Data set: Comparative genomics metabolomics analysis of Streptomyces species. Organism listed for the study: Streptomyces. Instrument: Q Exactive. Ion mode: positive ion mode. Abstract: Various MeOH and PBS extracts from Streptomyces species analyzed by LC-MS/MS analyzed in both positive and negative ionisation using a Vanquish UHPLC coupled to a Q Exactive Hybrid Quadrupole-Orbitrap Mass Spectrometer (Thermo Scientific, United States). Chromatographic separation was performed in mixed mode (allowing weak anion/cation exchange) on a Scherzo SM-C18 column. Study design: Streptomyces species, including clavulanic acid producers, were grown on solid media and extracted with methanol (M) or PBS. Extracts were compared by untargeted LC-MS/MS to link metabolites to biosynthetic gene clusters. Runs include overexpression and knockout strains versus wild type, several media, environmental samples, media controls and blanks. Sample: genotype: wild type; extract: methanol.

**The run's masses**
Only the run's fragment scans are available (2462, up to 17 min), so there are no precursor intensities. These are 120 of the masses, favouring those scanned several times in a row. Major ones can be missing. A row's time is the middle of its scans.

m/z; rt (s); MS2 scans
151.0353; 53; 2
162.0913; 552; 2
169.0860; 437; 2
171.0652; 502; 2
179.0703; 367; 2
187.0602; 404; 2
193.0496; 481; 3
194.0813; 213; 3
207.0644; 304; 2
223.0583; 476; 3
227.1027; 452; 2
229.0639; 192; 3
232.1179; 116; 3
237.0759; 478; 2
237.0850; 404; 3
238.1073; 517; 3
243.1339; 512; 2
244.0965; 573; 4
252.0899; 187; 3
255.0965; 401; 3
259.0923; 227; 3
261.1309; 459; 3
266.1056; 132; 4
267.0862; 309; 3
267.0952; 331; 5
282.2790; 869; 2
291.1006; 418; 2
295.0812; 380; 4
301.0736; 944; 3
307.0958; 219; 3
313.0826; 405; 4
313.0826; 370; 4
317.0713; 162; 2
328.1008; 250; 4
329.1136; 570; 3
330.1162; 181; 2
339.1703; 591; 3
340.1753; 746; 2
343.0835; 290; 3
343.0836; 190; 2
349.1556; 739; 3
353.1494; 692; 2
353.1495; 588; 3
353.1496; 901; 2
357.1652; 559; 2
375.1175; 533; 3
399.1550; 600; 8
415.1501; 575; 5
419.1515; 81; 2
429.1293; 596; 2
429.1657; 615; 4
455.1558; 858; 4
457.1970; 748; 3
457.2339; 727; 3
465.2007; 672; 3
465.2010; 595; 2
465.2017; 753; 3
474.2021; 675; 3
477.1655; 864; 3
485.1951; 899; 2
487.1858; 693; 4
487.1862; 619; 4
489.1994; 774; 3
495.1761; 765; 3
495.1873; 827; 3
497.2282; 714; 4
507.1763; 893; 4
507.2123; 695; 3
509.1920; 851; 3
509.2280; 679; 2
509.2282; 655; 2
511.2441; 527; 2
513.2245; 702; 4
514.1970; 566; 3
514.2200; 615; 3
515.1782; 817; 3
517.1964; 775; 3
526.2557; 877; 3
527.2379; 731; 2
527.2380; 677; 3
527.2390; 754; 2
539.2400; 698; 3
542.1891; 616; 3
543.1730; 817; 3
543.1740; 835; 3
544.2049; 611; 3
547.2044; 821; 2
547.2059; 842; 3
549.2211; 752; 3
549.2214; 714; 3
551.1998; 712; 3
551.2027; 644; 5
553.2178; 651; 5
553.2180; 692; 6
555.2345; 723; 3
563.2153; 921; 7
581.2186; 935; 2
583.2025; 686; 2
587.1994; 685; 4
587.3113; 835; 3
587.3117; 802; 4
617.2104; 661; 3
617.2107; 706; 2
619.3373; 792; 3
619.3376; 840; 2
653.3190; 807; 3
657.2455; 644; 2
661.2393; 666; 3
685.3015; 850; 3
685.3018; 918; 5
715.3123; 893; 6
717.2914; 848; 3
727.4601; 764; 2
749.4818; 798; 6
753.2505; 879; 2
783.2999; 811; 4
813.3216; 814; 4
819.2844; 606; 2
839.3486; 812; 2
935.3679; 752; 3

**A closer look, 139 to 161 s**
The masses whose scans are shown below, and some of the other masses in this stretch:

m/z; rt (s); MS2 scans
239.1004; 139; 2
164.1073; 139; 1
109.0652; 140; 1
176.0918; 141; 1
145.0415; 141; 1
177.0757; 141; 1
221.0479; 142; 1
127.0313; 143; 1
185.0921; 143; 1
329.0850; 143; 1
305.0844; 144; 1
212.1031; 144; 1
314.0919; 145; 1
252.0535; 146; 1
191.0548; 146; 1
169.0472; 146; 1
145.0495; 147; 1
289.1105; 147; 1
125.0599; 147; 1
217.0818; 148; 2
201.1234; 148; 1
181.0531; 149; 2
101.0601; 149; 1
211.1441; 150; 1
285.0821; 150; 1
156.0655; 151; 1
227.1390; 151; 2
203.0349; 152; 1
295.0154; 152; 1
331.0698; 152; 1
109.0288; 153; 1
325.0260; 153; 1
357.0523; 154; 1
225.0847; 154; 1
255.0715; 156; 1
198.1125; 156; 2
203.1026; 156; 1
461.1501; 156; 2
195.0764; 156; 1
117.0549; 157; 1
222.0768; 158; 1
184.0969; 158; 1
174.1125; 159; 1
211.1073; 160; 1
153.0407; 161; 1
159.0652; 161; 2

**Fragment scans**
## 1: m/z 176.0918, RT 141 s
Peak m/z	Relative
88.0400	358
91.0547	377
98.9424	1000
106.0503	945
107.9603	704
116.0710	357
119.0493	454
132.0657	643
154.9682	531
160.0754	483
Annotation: Ion C7H14NO4+, likely [M+H]+ of C7H13NO4; structure open. Some main peaks are unassigned, so the spectrum may be mixed.

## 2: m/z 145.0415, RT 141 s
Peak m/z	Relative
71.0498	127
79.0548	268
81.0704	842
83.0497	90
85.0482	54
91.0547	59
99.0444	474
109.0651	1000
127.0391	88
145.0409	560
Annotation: Ion C7H10ClO+, likely [M+H]+ of C7H9ClO; structure open. Estimated probability 0.88.
Peak formulas, by exact mass:
145.0409 = C7H10ClO+ precursor
109.0651 = C7H9O+ (HCl lost)
91.0547 = C7H7+
83.0497 = C5H7O+ (C2H3Cl lost)
81.0704 = C6H9+ (CHClO lost)
79.0548 = C6H7+ (CH3ClO lost)
71.0498 = C4H7O+ (C3H3Cl lost)
Possible structures for C7H9ClO [M+H]+ (probability):
2-ethenyl-2-methylcyclopropane-1-carbonyl chloride, C=CC1(C)CC1C(=O)Cl (0.08)
3-[(E)-2-chloroethenyl]cyclopentan-1-one, O=C1CCC(C=CCl)C1 (0.06)
4-chlorobicyclo[2.2.1]heptan-2-one, O=C1CC2(Cl)CCC1C2 (0.05)
other (0.81)

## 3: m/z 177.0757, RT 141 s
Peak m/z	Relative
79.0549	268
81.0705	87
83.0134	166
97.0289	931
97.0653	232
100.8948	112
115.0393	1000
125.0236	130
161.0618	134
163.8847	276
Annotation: Ion C7H13O5+, likely [M+H]+ of C7H12O5; structure open. Estimated probability 0.81.
Peak formulas, by exact mass:
125.0236 = C6H5O3+
115.0393 = C5H7O3+ (C2H6O2 lost)
97.0653 = C6H9O+ (CH4O4 lost)
97.0289 = C5H5O2+
83.0134 = C4H3O2+
81.0705 = C6H9+ (CH4O5 lost)
79.0549 = C6H7+
Possible structures for C7H12O5 [M+H]+ (probability):
CC1OC2OC(CO)C(O)C2O1 (0.10)
2-hydroxyethyl 3,4-dihydroxy-2-methylidenebutanoate, C=C(C(=O)OCCO)C(O)CO (0.05)
other (0.85)

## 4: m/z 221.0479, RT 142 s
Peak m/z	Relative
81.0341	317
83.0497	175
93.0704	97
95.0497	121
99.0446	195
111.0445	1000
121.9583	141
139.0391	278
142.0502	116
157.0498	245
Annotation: Ion formula probably C8H13O5S+. Estimated probability 0.63.
Peak formulas, by exact mass:
157.0498 = C7H9O4+ (CH4OS lost)
139.0391 = C7H7O3+
111.0445 = C6H7O2+ (C2H6O3S lost)
99.0446 = C5H7O2+ (C3H6O3S lost)
95.0497 = C6H7O+ (C2H6O4S lost)
93.0704 = C7H9+ (CH4O5S lost)
83.0497 = C5H7O+ (C3H6O4S lost)
81.0341 = C5H5O+ (C3H8O4S lost)

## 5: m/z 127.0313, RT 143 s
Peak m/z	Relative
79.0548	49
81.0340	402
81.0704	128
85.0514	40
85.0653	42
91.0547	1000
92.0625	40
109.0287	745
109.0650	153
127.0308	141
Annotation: Ion formula probably C7H8Cl+. This ion alone may not settle the call.

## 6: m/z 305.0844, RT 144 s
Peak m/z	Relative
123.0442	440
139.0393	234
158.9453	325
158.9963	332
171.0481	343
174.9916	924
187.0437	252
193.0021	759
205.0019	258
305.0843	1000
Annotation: Low-mass fragments fit 139.0393 C7H7O3+, 123.0442 C7H7O2+. Formula: undetermined. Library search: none.

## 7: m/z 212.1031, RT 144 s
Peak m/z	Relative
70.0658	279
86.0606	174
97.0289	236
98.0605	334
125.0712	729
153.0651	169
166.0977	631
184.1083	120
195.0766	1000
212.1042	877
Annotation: Ion formula C9H14N3O3+; adduct and structure open. Estimated probability 1.00. Likely class: Carboxylic acids and derivatives.
Peak formulas, by exact mass:
212.1042 = C9H14N3O3+ precursor
195.0766 = C9H11N2O3+ (NH3 lost)
184.1083 = C8H14N3O2+ (CO lost)
166.0977 = C8H12N3O+ (CH2O2 lost)
125.0712 = C6H9N2O+ (C3H5NO2 lost)
98.0605 = C5H8NO+ (C4H6N2O2 lost)
97.0289 = C5H5O2+ (C4H9N3O lost)
86.0606 = C4H8NO+ (C5H6N2O2 lost)
70.0658 = C4H8N+ (C5H6N2O3 lost)

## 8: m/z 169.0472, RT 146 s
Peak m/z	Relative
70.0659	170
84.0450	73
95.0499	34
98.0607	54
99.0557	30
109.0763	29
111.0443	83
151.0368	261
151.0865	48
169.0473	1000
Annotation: Losses from the precursor: H2O to 151.0368. Low-mass fragments fit 99.0557 C4H7N2O+. Formula: undetermined. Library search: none.

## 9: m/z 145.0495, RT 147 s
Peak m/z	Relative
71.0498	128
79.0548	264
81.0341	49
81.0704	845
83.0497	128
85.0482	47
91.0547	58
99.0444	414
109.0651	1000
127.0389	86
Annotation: Losses from the precursor: CH2O2 to 99.0444, C2H2O3 to 71.0498. Low-mass fragments fit 127.0389 C6H7O3+, 99.0444 C5H7O2+, 91.0547 C7H7+, 83.0497 C5H7O+, 79.0548 C6H7+, 71.0498 C4H7O+. Formula: undetermined. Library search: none.

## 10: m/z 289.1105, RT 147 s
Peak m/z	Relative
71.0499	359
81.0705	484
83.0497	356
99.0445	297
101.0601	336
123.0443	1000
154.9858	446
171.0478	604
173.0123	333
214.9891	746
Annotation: Low-mass fragments fit 123.0443 C7H7O2+, 101.0601 C5H9O2+, 99.0445 C5H7O2+, 83.0497 C5H7O+, 81.0705 C6H9+. Formula: undetermined. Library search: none.

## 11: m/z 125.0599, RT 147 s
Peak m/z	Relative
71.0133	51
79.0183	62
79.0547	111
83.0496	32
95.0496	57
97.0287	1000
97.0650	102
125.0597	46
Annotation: Ion formula C7H9O2+; adduct and structure open. Estimated probability 1.00.
Peak formulas, by exact mass:
125.0597 = C7H9O2+ precursor
97.0650 = C6H9O+ (CO lost)
97.0287 = C5H5O2+ (C2H4 lost)
95.0496 = C6H7O+ (CH2O lost)
79.0547 = C6H7+ (CH2O2 lost)
79.0183 = C5H3O+ (C2H6O lost)
71.0133 = C3H3O2+ (C4H6 lost)

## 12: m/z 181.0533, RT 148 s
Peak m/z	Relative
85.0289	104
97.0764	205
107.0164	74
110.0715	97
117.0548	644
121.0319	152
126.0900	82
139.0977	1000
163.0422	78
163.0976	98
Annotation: Losses from the precursor: C2H4O2 to 121.0319. Low-mass fragments fit 117.0548 C5H9O3+. Formula: undetermined. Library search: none.

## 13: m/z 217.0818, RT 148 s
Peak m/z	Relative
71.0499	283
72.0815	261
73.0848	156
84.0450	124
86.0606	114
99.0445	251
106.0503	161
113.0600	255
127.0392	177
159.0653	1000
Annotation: Ion formula C8H13N2O5+; adduct and structure open. Estimated probability 1.00.
Peak formulas, by exact mass:
159.0653 = C7H11O4+ (CH2N2O lost)
127.0392 = C6H7O3+ (C2H6N2O2 lost)
113.0600 = C6H9O2+ (C2H4N2O3 lost)
106.0503 = C3H8NO3+ (C5H5NO2 lost)
99.0445 = C5H7O2+ (C3H6N2O3 lost)
86.0606 = C4H8NO+ (C4H5NO4 lost)
84.0450 = C4H6NO+ (C4H7NO4 lost)
72.0815 = C4H10N+ (C4H3NO5 lost)
71.0499 = C4H7O+ (C4H6N2O4 lost)

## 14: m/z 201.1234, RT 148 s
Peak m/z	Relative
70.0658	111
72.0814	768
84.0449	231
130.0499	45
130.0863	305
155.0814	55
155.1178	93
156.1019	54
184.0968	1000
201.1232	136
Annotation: Ion C9H17N2O3+, likely [M+H]+ of C9H16N2O3; structure open. Estimated probability 0.75. Likely class: Carboxylic acids and derivatives.
Peak formulas, by exact mass:
201.1232 = C9H17N2O3+ precursor
184.0968 = C9H14NO3+ (NH3 lost)
156.1019 = C8H14NO2+ (CH3NO lost)
155.1178 = C8H15N2O+ (CH2O2 lost)
155.0814 = C7H11N2O2+ (C2H6O lost)
130.0863 = C6H12NO2+ (C3H5NO lost)
130.0499 = C5H8NO3+ (C4H9N lost)
84.0449 = C4H6NO+ (C5H11NO2 lost)
72.0814 = C4H10N+ (C5H7NO3 lost)
70.0658 = C4H8N+ (C5H9NO3 lost)
Possible structures for C9H16N2O3 [M+H]+ (probability):
2-amino-5-oxo-5-pyrrolidin-1-ylpentanoic acid, NC(CCC(=O)N1CCCC1)C(=O)O (in silico) (0.19)
other (0.81)

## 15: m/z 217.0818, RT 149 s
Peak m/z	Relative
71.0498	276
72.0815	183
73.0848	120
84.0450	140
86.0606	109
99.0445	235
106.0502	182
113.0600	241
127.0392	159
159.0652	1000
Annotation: Ion formula C8H13N2O5+; adduct and structure open. Estimated probability 1.00.
Peak formulas, by exact mass:
159.0652 = C7H11O4+ (CH2N2O lost)
127.0392 = C6H7O3+ (C2H6N2O2 lost)
113.0600 = C6H9O2+ (C2H4N2O3 lost)
106.0502 = C3H8NO3+ (C5H5NO2 lost)
99.0445 = C5H7O2+ (C3H6N2O3 lost)
86.0606 = C4H8NO+ (C4H5NO4 lost)
84.0450 = C4H6NO+ (C4H7NO4 lost)
72.0815 = C4H10N+ (C4H3NO5 lost)
71.0498 = C4H7O+ (C4H6N2O4 lost)

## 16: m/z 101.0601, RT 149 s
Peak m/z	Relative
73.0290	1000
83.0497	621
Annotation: Ion C5H9O2+, likely [M+H]+ of C5H8O2; structure open. Estimated probability 0.73.
Peak formulas, by exact mass:
83.0497 = C5H7O+ (H2O lost)
73.0290 = C3H5O2+ (C2H4 lost)
Possible structures for C5H8O2 [M+H]+ (probability):
1,5-dioxaspiro[3.3]heptane, C1CC2(CCO2)O1 (0.15)
Gamma-Valerolactone, CC1CCC(=O)O1 (0.07)
2-ethenyloxetan-2-ol, C=CC1(O)CCO1 (0.06)
other (0.72)

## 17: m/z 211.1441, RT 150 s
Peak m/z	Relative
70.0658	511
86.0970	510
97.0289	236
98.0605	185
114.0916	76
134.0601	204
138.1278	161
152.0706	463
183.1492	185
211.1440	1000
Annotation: Tentatively Cyclo(proline-leucine), CC(C)CC1NC(=O)C2CCCN2C1=O or a related isomer (C11H18N2O2, [M+H]+). Estimated probability 0.54. Likely class: Carboxylic acids and derivatives.
Peak formulas, by exact mass:
211.1440 = C11H19N2O2+ precursor
183.1492 = C10H19N2O+ (CO lost)
152.0706 = C8H10NO2+ (C3H9N lost)
138.1278 = C9H16N+ (C2H3NO2 lost)
134.0601 = C8H8NO+
114.0916 = C6H12NO+ (C5H7NO lost)
98.0605 = C5H8NO+ (C6H11NO lost)
97.0289 = C5H5O2+ (C6H14N2 lost)
86.0970 = C5H12N+ (C6H7NO2 lost)
70.0658 = C4H8N+ (C7H11NO2 lost)
Possible structures for C11H18N2O2 [M+H]+ (probability):
Cyclo(proline-leucine), CC(C)CC1NC(=O)C2CCCN2C1=O (0.35)
other (0.65)

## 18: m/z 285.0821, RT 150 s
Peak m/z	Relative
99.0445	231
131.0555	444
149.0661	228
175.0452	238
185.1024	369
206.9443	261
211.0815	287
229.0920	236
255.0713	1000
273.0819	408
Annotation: Losses from the precursor: CH2O to 255.0713, C2H2O3 to 211.0815. Formula: undetermined. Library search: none.

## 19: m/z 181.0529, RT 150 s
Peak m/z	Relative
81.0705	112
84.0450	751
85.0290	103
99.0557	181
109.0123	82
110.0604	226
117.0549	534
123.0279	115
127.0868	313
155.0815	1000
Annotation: Ion formula probably C6H13O4S+. Some main peaks are unassigned, so the spectrum may be mixed.

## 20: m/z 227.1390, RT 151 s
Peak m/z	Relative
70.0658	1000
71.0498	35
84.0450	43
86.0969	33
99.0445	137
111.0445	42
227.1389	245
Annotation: Ion C11H19N2O3+, likely [M+H]+ of C11H18N2O3; structure open. Estimated probability 0.83. Likely class: Carboxylic acids and derivatives.
Peak formulas, by exact mass:
227.1389 = C11H19N2O3+ precursor
111.0445 = C6H7O2+ (C5H12N2O lost)
99.0445 = C5H7O2+ (C6H12N2O lost)
84.0450 = C4H6NO+ (C7H13NO2 lost)
70.0658 = C4H8N+ (C7H11NO3 lost)

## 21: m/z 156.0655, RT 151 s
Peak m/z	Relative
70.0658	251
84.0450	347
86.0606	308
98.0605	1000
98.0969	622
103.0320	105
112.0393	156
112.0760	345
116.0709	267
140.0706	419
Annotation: Ion formula C7H10NO3+; adduct and structure open. Estimated probability 1.00.
Peak formulas, by exact mass:
112.0760 = C6H10NO+ (CO2 lost)
112.0393 = C5H6NO2+ (C2H4O lost)
98.0605 = C5H8NO+ (C2H2O2 lost)
86.0606 = C4H8NO+ (C3H2O2 lost)
84.0450 = C4H6NO+ (C3H4O2 lost)
70.0658 = C4H8N+ (C3H2O3 lost)

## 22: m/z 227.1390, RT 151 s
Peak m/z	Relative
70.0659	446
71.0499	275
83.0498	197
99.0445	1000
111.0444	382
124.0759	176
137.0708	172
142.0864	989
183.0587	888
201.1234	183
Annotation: Ion C11H19N2O3+, likely [M+H]+ of C11H18N2O3; structure open. Estimated probability 0.83. Likely class: Carboxylic acids and derivatives.
Peak formulas, by exact mass:
201.1234 = C9H17N2O3+ (C2H2 lost)
142.0864 = C7H12NO2+ (C4H7NO lost)
137.0708 = C7H9N2O+ (C4H10O2 lost)
124.0759 = C7H10NO+ (C4H9NO2 lost)
111.0444 = C6H7O2+ (C5H12N2O lost)
99.0445 = C5H7O2+ (C6H12N2O lost)
83.0498 = C5H7O+ (C6H12N2O2 lost)
71.0499 = C4H7O+ (C7H12N2O2 lost)
70.0659 = C4H8N+ (C7H11NO3 lost)

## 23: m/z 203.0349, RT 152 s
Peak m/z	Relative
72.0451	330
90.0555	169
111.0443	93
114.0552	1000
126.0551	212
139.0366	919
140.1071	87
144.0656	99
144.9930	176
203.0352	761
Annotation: Low-mass fragments fit 126.0551 C6H8NO2+, 114.0552 C5H8NO2+. Formula: undetermined. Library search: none.

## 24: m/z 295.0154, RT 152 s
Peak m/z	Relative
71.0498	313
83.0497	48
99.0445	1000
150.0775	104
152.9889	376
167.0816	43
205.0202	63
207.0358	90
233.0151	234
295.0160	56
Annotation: Formula: undetermined. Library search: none.

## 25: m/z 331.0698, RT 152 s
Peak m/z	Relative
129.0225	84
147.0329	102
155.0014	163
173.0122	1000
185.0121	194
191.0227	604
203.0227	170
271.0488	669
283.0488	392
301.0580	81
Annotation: Losses from the precursor: C2H4O2 to 271.0488, C6H10O4 to 185.0121. Formula: undetermined. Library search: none.

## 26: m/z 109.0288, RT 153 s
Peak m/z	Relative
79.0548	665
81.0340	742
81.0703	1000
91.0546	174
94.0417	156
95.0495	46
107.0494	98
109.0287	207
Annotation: Ion formula probably C6H5O2+. Possibly formed in the source. Some main peaks are unassigned, so the spectrum may be mixed.

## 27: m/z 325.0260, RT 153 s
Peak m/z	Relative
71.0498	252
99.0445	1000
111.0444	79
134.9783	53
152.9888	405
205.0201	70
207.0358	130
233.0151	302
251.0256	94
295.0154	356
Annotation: Losses from the precursor: CH2O to 295.0154. Low-mass fragments fit 111.0444 C6H7O2+, 99.0445 C5H7O2+. Formula: undetermined. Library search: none.

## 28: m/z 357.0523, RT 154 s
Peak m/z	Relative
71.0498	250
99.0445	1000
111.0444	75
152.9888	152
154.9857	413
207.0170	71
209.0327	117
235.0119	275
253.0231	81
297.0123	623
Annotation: Low-mass fragments fit 111.0444 C6H7O2+, 99.0445 C5H7O2+. Formula: undetermined. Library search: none.

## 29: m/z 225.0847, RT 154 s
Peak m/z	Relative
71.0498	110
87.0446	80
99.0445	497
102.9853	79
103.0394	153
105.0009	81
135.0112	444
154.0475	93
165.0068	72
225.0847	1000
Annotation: Ion C8H14N2NaO4+, likely [M+Na]+ of C8H14N2O4; structure open. Estimated probability 0.88. Likely class: Carboxylic acids and derivatives. This ion alone may not settle the call.
Peak formulas, by exact mass:
225.0847 = C8H14N2NaO4+ precursor
154.0475 = C5H9NNaO3+ (C3H5NO lost)
103.0394 = C4H7O3+ (C4H7N2NaO lost)
99.0445 = C5H7O2+ (C3H7N2NaO2 lost)
87.0446 = C4H7O2+ (C4H7N2NaO2 lost)
71.0498 = C4H7O+ (C4H7N2NaO3 lost)

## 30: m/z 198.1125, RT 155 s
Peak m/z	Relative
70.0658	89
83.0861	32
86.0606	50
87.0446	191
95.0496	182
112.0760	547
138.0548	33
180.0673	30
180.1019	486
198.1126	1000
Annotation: Ion C10H16NO3+, likely [M+H]+ of C10H15NO3; structure open. Estimated probability 0.91.
Peak formulas, by exact mass:
198.1126 = C10H16NO3+ precursor
180.1019 = C10H14NO2+ (H2O lost)
138.0548 = C7H8NO2+ (C3H8O lost)
112.0760 = C6H10NO+ (C4H6O2 lost)
95.0496 = C6H7O+ (C4H9NO2 lost)
87.0446 = C4H7O2+ (C6H9NO lost)
86.0606 = C4H8NO+ (C6H8O2 lost)
83.0861 = C6H11+ (C4H5NO3 lost)
70.0658 = C4H8N+ (C6H8O3 lost)
Possible structures for C10H15NO3 [M+H]+ (probability):
C#CCCCC(=O)NCCCC(=O)O (in silico) (0.24)
other (0.76)

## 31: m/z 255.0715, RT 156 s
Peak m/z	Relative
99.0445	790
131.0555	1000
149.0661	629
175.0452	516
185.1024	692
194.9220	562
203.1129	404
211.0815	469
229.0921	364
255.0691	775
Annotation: Losses from the precursor: CO2 to 211.0815. Formula: undetermined. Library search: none.

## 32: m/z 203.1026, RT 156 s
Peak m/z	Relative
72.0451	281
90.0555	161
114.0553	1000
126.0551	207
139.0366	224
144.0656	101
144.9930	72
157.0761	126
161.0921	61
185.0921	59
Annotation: Comes out with scan 29, and together they fit one molecule, C8H14N2O4, as [M+Na]+ there and [M+H]+ here. That would make the ion C8H15N2O4+.
Peak formulas, by exact mass:
185.0921 = C8H13N2O3+ (H2O lost)
161.0921 = C6H13N2O3+ (C2H2O lost)
144.0656 = C6H10NO3+ (C2H5NO lost)
126.0551 = C6H8NO2+ (C2H7NO2 lost)
114.0553 = C5H8NO2+ (C3H7NO2 lost)
90.0555 = C3H8NO2+ (C5H7NO2 lost)
72.0451 = C3H6NO+ (C5H9NO3 lost)
Possible structures for C8H14N2O4 [M+H]+ (probability):
3-(3-acetamidopropanoylamino)propanoic acid, CC(=O)NCCC(=O)NCCC(=O)O (0.48)
other (0.52)

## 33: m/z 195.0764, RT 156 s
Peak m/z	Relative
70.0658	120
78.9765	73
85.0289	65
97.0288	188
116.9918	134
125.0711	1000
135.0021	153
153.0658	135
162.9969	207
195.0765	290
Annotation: Ion C9H11N2O3+, likely [M+H]+ of C9H10N2O3; structure open. Estimated probability 0.91.
Peak formulas, by exact mass:
195.0765 = C9H11N2O3+ precursor
153.0658 = C7H9N2O2+ (C2H2O lost)
125.0711 = C6H9N2O+ (C3H2O2 lost)
97.0288 = C5H5O2+ (C4H6N2O lost)
85.0289 = C4H5O2+ (C5H6N2O lost)
70.0658 = C4H8N+ (C5H3NO3 lost)

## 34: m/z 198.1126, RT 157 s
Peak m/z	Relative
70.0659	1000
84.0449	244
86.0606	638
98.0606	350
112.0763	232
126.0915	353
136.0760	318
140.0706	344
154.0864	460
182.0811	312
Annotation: Ion formula C10H16NO3+; adduct and structure open. Estimated probability 0.95.
Peak formulas, by exact mass:
182.0811 = C9H12NO3+ (CH4 lost)
154.0864 = C8H12NO2+ (C2H4O lost)
140.0706 = C7H10NO2+ (C3H6O lost)
136.0760 = C8H10NO+ (C2H6O2 lost)
126.0915 = C7H12NO+ (C3H4O2 lost)
112.0763 = C6H10NO+ (C4H6O2 lost)
98.0606 = C5H8NO+ (C5H8O2 lost)
86.0606 = C4H8NO+ (C6H8O2 lost)
84.0449 = C4H6NO+ (C6H10O2 lost)
70.0659 = C4H8N+ (C6H8O3 lost)

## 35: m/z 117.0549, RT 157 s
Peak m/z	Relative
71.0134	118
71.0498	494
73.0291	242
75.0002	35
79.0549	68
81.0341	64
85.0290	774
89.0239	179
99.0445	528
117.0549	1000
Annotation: Ion C5H9O3+, likely [M+H]+ of C5H8O3; structure open. Estimated probability 0.76.
Peak formulas, by exact mass:
117.0549 = C5H9O3+ precursor
99.0445 = C5H7O2+ (H2O lost)
89.0239 = C3H5O3+ (C2H4 lost)
85.0290 = C4H5O2+ (CH4O lost)
81.0341 = C5H5O+ (2 H2O lost)
73.0291 = C3H5O2+ (C2H4O lost)
71.0498 = C4H7O+ (CH2O2 lost)
71.0134 = C3H3O2+ (C2H6O lost)

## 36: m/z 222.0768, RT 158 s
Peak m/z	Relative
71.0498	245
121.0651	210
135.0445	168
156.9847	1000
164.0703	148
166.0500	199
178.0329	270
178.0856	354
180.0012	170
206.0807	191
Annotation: Low-mass fragments fit 121.0651 C8H9O+. Formula: undetermined. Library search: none.

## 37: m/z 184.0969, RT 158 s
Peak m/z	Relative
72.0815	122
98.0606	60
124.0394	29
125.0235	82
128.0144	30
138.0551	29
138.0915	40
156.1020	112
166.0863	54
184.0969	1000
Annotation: Ion formula C9H14NO3+; adduct and structure open. Estimated probability 0.99.
Peak formulas, by exact mass:
184.0969 = C9H14NO3+ precursor
166.0863 = C9H12NO2+ (H2O lost)
156.1020 = C8H14NO2+ (CO lost)
138.0915 = C8H12NO+ (CH2O2 lost)
138.0551 = C7H8NO2+ (C2H6O lost)
125.0235 = C6H5O3+ (C3H9N lost)
124.0394 = C6H6NO2+ (C3H8O lost)
98.0606 = C5H8NO+ (C4H6O2 lost)
72.0815 = C4H10N+ (C5H4O3 lost)

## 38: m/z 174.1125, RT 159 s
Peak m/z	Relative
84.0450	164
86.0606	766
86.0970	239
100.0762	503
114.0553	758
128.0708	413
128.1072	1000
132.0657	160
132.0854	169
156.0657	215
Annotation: Ion C8H16NO3+, likely [M+H]+ of C8H15NO3; structure open. Estimated probability 1.00.
Peak formulas, by exact mass:
132.0657 = C5H10NO3+ (C3H6 lost)
128.1072 = C7H14NO+ (CH2O2 lost)
128.0708 = C6H10NO2+ (C2H6O lost)
114.0553 = C5H8NO2+ (C3H8O lost)
100.0762 = C5H10NO+ (C3H6O2 lost)
86.0970 = C5H12N+ (C3H4O3 lost)
86.0606 = C4H8NO+ (C4H8O2 lost)
84.0450 = C4H6NO+ (C4H10O2 lost)
Possible structures for C8H15NO3 [M+H]+ (probability):
N-acetyl-l-leucine, CC(=O)NC(CC(C)C)C(=O)O (0.16)
CC(=O)CC(C)NC(C)C(=O)O (0.07)
other (0.77)

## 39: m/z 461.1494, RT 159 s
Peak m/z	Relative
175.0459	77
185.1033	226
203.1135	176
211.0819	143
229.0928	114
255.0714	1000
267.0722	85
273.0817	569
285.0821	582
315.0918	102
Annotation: Losses from the precursor: C6H10O4 to 315.0918. Formula: undetermined. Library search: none.

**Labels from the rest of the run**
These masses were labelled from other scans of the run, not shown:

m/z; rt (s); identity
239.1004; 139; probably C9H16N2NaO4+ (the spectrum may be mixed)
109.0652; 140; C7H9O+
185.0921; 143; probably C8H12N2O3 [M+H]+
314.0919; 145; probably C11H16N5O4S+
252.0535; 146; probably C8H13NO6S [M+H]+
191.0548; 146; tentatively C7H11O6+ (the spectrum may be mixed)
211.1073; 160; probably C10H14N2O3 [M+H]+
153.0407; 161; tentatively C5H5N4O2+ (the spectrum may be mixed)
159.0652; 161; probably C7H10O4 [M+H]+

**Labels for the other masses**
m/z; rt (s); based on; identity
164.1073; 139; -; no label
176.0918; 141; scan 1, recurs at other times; probably C7H13NO4 [M+H]+ (the spectrum may be mixed) (perhaps background, or a peak's tail)
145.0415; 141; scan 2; probably C7H9ClO [M+H]+
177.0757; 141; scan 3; probably C7H12O5 [M+H]+
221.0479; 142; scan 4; tentatively C8H13O5S+
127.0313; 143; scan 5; tentatively C7H8Cl+
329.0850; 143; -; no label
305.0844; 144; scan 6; no label
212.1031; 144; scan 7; C9H14N3O3+
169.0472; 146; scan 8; no label
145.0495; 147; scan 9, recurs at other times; no label (perhaps background, or a peak's tail)
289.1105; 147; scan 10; no label
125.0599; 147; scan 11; C7H9O2+
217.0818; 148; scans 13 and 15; C8H13N2O5+
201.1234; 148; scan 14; probably C9H16N2O3 [M+H]+
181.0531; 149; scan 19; tentatively C6H13O4S+ (the spectrum may be mixed)
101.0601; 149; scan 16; probably C5H8O2 [M+H]+
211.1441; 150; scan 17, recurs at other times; tentatively Cyclo(proline-leucine) or an isomer, C11H18N2O2 [M+H]+ (perhaps background, or a peak's tail)
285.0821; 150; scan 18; no label
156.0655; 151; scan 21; C7H10NO3+
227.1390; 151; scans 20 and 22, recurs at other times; probably C11H18N2O3 [M+H]+ (perhaps background, or a peak's tail)
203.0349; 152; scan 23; no label
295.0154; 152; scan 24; no label
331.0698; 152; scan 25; no label
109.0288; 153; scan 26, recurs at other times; tentatively C6H5O2+ (the spectrum may be mixed) (perhaps background, or a peak's tail)
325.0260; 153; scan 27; no label
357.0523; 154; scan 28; no label
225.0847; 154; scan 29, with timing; probably [M+Na]+ of the molecule that gives 203.1026 (C8H14N2O4)
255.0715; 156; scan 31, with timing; probably [M+2Na-H]+ of the molecule that gives 211.1073 (C10H14N2O3)
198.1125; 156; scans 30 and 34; probably C10H15NO3 [M+H]+
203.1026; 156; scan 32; probably C8H14N2O4 [M+H]+
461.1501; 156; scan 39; no label
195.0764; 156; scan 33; probably C9H10N2O3 [M+H]+
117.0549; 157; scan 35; probably C5H8O3 [M+H]+
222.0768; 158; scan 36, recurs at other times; no label (perhaps background, or a peak's tail)
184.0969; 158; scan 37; C9H14NO3+
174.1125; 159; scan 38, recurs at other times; probably C8H15NO3 [M+H]+ (perhaps background, or a peak's tail)

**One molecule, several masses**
- At 156 s, 2 masses probably come from one molecule, C8H14N2O4: 203.1026 [M+H]+ and 225.0847 [M+Na]+.
- At 160 s, 2 masses probably come from one molecule, C10H14N2O3: 211.1073 [M+H]+ and 255.0715 [M+2Na-H]+.